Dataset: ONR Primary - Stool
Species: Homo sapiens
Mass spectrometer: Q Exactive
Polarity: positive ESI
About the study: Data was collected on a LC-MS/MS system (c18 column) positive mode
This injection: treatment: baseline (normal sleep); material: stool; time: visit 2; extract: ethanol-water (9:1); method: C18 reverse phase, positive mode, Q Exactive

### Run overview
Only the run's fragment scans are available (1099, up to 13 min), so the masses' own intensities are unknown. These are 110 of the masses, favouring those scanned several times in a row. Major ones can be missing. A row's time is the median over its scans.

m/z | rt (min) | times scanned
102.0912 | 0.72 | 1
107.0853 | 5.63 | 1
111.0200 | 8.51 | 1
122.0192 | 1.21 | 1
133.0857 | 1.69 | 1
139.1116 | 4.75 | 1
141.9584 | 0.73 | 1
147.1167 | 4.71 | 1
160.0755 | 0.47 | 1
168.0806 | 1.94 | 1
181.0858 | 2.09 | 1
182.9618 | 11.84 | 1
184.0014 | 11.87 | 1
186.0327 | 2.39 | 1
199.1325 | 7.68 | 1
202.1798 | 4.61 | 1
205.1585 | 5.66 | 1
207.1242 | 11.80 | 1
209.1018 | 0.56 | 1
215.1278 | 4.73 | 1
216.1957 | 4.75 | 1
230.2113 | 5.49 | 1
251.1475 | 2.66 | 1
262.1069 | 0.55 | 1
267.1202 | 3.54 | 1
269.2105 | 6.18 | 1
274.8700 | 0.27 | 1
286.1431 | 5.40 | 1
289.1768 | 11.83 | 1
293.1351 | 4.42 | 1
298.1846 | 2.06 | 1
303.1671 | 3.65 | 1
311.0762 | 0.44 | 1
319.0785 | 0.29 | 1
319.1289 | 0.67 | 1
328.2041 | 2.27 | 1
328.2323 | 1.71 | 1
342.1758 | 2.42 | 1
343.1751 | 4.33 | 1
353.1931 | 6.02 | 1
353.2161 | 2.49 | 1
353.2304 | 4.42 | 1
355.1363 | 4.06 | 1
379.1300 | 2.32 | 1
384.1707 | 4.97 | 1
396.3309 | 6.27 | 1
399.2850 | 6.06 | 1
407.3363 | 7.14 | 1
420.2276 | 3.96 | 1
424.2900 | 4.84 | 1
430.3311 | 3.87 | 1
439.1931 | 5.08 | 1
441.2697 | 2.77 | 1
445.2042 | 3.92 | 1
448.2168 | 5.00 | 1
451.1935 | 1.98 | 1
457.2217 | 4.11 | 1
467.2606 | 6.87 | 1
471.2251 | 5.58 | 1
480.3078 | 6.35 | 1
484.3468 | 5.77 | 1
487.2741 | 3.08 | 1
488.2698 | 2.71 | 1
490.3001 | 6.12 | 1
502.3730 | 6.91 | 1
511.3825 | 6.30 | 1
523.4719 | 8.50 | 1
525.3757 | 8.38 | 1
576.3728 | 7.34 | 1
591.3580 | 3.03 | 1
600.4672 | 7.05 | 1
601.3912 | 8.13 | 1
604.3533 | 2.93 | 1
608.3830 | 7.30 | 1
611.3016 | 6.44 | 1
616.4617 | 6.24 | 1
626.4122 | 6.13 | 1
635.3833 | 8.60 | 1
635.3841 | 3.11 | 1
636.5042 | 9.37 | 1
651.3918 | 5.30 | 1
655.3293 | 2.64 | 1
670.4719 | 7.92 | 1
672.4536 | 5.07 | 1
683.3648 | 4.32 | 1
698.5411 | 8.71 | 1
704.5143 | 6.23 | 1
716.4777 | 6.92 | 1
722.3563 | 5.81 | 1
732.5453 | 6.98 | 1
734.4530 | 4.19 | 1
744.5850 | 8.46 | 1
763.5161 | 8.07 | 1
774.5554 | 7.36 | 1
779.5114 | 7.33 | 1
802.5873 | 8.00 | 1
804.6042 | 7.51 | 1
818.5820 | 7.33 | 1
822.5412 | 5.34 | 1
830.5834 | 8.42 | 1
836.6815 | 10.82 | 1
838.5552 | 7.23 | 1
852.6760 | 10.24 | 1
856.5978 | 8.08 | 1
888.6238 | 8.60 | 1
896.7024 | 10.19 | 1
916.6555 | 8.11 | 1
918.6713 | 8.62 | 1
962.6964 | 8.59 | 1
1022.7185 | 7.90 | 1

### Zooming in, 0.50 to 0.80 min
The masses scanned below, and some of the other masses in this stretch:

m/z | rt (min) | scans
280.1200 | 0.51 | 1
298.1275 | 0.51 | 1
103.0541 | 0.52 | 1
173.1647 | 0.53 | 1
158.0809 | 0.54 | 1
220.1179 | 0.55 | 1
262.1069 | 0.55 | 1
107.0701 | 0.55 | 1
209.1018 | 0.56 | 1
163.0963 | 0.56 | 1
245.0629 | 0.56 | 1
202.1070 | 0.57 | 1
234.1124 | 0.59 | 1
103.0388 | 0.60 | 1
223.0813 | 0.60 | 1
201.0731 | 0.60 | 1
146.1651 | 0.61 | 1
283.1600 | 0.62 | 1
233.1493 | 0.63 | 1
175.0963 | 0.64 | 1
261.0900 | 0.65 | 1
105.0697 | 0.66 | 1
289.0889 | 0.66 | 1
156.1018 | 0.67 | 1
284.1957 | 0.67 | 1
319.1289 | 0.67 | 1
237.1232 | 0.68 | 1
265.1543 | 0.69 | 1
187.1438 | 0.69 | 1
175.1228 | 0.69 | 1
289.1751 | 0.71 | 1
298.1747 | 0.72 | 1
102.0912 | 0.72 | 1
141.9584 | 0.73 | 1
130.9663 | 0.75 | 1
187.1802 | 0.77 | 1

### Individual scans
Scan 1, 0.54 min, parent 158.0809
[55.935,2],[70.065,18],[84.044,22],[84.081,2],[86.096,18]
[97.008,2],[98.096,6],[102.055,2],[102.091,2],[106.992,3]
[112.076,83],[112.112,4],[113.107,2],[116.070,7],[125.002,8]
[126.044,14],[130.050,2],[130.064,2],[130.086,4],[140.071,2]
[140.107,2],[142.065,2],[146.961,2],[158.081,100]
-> Assigned ions: 112.076 C6H10NO+, 84.044 C4H6NO+, 70.065 C4H8N+. Composition C7H12NO3+; not identified further. Estimated probability 1.00.
Candidates, with the chance of each:
- 0.10 2-(ethylamino)pentanedioic acid, CCNC(CCC(=O)O)C(=O)O as [M+H-H2O]+
- 0.06 1-ethyl-5-oxopyrrolidine-2-carboxylic acid, CCN1C(=O)CCC1C(=O)O as [M+H]+
- 0.84 not listed

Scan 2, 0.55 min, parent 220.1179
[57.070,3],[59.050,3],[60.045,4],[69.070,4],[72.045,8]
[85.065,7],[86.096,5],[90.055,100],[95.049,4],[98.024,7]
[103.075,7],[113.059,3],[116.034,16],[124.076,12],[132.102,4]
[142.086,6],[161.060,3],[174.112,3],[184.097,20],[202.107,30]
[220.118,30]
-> Peaks explained: 202.107 C9H16NO4+, 90.055 C3H8NO2+. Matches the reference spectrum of pantothenic acid. Formula C9H17NO5, ion [M+H]+, structure C(=O)(O)CCNC(=O)C(O)C(C)(C)CO.

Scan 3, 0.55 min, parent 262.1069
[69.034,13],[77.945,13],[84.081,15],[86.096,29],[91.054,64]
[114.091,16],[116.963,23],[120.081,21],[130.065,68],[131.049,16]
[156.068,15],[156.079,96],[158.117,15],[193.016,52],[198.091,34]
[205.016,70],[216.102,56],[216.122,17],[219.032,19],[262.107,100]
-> Losses from the precursor: CH2O2 to 216.102, CH2O2 + H2O to 198.091, C5H8O4 to 130.065. Best ion formula, uncertain: C14H16NO4+. This ion alone may not settle the call.

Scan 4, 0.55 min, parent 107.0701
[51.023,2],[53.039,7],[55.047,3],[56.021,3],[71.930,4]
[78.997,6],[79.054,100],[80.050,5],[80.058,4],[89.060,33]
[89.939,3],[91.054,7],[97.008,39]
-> Losses from the precursor: H2O to 89.060. Assigned product ions: 89.060 C4H9O2+, 53.039 C4H5+. Composition C4H11O3+; not identified further. Much of the strong signal is not assigned to this ion.

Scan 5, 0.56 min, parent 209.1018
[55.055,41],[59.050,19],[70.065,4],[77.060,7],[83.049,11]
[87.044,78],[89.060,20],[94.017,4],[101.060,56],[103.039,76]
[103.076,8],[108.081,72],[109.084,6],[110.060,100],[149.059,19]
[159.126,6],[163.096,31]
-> Losses from the precursor: CH2O2 to 163.096. Assigned ions: 103.039 C4H7O3+, 87.044 C4H7O2+. Composition C8H17O6+; not identified further. Estimated probability 0.97.

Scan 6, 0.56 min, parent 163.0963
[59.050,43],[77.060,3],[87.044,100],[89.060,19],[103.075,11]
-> Composition C7H15O4+; not identified further. Estimated probability 1.00.

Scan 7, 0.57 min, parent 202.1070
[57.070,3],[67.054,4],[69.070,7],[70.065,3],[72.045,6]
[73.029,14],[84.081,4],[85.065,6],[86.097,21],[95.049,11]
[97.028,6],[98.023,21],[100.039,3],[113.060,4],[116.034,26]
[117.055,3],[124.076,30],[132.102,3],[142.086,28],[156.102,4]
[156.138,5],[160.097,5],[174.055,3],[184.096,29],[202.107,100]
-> Appears at about the same time as scan 2, and together they fit one molecule, C9H17NO5, as [M+H]+ there and [M+H-H2O]+ here. The ion is then C9H16NO4+.

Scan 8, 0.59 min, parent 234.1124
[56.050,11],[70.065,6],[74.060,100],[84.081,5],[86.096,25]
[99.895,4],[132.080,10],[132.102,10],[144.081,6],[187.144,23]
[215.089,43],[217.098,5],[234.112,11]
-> Best ion formula, uncertain: C13H16NO3+. This ion alone may not settle the call. Estimated probability 0.68.

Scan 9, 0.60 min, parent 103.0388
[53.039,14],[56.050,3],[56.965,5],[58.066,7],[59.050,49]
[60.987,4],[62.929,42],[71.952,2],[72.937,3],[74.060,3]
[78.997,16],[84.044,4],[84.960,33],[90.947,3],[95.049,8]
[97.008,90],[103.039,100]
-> Losses from the precursor: CO2 to 59.050. C4H7O3+; most likely C4H6O3 as [M+H]+. No structure assigned.

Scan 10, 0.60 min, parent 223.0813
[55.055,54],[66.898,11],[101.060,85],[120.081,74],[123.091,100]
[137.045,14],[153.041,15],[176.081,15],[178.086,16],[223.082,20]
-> Low-mass fragments fit 123.091 C7H11N2+, 101.060 C5H9O2+, 55.055 C4H7+.

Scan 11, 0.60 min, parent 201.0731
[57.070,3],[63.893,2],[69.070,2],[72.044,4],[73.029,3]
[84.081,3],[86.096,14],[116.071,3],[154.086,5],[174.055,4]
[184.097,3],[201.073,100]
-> Low-mass fragments fit 73.029 C3H5O2+, 72.044 C3H6NO+, 69.070 C5H9+, 57.070 C4H9+.

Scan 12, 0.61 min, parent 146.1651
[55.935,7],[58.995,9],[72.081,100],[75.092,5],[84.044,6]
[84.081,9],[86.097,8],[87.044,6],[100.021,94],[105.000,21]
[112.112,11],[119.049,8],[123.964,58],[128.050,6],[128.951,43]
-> Peaks explained: 86.097 C5H12N+, 75.092 C3H11N2+, 72.081 C4H10N+. C7H20N3+; most likely C7H19N3 as [M+H]+. No structure assigned. Much of the strong signal is not assigned to this ion.

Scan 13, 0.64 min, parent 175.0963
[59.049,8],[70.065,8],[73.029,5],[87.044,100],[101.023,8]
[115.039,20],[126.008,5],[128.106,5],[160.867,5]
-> Assigned product ions: 115.039 C5H7O3+, 101.023 C4H5O3+, 87.044 C4H7O2+, 59.049 C3H7O+. C8H15O4+; most likely C8H14O4 as [M+H]+. No structure assigned. Estimated probability 0.85.

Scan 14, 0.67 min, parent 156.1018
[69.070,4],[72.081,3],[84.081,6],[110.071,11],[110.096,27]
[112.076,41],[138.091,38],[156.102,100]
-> Assigned ions: 138.091 C8H12NO+, 112.076 C6H10NO+, 110.096 C7H12N+, 84.081 C5H10N+, 72.081 C4H10N+, 69.070 C5H9+. Composition C8H14NO2+; not identified further. Estimated probability 0.99.

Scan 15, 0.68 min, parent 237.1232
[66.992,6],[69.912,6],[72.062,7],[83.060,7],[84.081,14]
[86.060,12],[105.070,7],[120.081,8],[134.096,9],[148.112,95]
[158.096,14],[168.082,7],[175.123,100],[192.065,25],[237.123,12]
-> Peaks explained: 175.123 C11H15N2+, 148.112 C10H14N+. C12H17N2O3+; most likely C12H16N2O3 as [M+H]+. No structure assigned. Estimated probability 0.70.

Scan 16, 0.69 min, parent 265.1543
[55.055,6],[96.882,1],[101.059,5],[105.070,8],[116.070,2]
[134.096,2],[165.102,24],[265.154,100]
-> Fragments: 165.102 C9H13N2O+, 105.070 C8H9+, 55.055 C4H7+. Best ion formula, uncertain: C14H21N2O3+. Estimated probability 0.60.

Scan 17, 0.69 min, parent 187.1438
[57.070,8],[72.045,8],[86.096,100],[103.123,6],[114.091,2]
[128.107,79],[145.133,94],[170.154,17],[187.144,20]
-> Fragment formulas: 145.133 C7H17N2O+, 128.107 C7H14NO+, 86.096 C5H12N+. Composition C9H19N2O2+; not identified further. May be an in-source fragment. Estimated probability 1.00.

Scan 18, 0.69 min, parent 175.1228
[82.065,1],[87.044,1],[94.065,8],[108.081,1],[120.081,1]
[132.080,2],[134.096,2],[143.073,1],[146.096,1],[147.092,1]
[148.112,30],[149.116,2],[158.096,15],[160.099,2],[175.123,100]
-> Fragments: 158.096 C11H12N+, 148.112 C10H14N+. Composition C11H15N2+; not identified further. May be an in-source fragment. Estimated probability 0.97.

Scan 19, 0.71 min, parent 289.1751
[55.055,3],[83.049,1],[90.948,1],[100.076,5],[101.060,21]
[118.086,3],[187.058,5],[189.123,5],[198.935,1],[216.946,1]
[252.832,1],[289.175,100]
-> Assigned ions: 101.060 C5H9O2+, 100.076 C5H10NO+. Composition C13H25N2O5+; not identified further. Estimated probability 1.00.

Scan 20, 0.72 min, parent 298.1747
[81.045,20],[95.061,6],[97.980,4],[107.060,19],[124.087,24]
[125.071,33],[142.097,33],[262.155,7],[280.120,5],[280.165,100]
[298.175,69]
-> Losses from the precursor: H2O to 280.165. Fragment formulas: 280.165 C14H22N3O3+, 142.097 C6H12N3O+, 125.071 C6H9N2O+, 124.087 C6H10N3+, 107.060 C6H7N2+, 81.045 C4H5N2+. C14H24N3O4+; most likely C14H23N3O4 as [M+H]+. No structure assigned. Estimated probability 0.84.
Candidates for C14H23N3O4 [M+H]+, with the chance of each:
- 0.17 O=C(O)CCCCCCC(=O)NC(CO)Cc1cnc[nH]1 (in silico)
- 0.83 not listed

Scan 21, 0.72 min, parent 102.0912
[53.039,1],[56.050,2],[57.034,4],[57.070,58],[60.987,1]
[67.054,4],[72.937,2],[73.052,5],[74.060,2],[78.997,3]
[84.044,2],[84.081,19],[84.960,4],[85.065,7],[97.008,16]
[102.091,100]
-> Peaks explained: 85.065 C5H9O+, 84.081 C5H10N+, 74.060 C3H8NO+, 67.054 C5H7+, 57.070 C4H9+, 57.034 C3H5O+. Composition C5H12NO+; not identified further. Estimated probability 1.00.

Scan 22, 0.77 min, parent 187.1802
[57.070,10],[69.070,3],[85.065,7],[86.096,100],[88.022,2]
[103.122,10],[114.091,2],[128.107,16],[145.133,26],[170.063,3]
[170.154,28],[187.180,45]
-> Assigned ions: 170.154 C10H20NO+, 145.133 C7H17N2O+, 128.107 C7H14NO+, 86.096 C5H12N+. C10H23N2O+; most likely C10H22N2O as [M+H]+. No structure assigned. Estimated probability 0.96.
Candidates for C10H22N2O [M+H]+, with the chance of each:
- 0.06 C5:0 Cadaverine, CCCCC(=O)NCCCCCN (in silico)
- 0.05 N-(5-aminopentyl)-3-methylbutanamide, CC(C)CC(=O)NCCCCCN (in silico)
- 0.89 not listed

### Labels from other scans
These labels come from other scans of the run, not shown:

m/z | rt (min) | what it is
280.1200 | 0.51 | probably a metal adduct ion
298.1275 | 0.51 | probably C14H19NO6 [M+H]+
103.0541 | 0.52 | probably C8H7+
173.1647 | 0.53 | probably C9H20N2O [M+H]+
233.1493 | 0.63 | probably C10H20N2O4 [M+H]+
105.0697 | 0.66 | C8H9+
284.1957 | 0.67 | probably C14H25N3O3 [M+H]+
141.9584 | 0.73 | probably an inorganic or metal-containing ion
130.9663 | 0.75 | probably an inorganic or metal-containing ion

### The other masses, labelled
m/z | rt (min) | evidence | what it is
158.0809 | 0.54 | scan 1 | C7H12NO3+
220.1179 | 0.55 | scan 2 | putatively pantothenic acid, C9H17NO5 [M+H]+
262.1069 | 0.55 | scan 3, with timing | probably [M+H-2H2O]+ of the molecule that gives 298.1275 (C14H19NO6)
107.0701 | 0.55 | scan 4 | probably C4H11O3+ (the spectrum may be mixed)
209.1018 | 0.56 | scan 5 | C8H17O6+
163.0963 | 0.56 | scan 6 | C7H15O4+
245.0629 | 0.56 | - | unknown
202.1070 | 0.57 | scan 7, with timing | probably [M+H-H2O]+ of the molecule that gives 220.1179 (putatively pantothenic acid)
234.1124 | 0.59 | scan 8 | tentatively C13H16NO3+
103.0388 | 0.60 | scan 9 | probably C4H6O3 [M+H]+
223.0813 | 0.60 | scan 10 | unknown
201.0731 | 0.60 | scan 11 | unknown
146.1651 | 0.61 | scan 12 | probably C7H19N3 [M+H]+ (the spectrum may be mixed)
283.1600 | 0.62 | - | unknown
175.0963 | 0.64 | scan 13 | probably C8H14O4 [M+H]+
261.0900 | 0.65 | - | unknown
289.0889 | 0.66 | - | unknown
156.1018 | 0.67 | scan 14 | C8H14NO2+
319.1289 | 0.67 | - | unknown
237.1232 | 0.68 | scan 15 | probably C12H16N2O3 [M+H]+
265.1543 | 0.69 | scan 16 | tentatively C14H21N2O3+
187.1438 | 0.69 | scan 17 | C9H19N2O2+
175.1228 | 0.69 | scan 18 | C11H15N2+
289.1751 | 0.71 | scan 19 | C13H25N2O5+
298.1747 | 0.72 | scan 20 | probably C14H23N3O4 [M+H]+
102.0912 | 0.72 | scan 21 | C5H12NO+
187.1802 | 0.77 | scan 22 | probably C10H22N2O [M+H]+

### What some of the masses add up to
- At 0.51 min, 2 masses probably come from one molecule, C14H19NO6: 298.1275 [M+H]+ and 262.1069 [M+H-2H2O]+.
- At 0.55 min, 2 masses probably come from one molecule, putatively pantothenic acid (C9H17NO5): 220.1179 [M+H]+ and 202.1070 [M+H-H2O]+.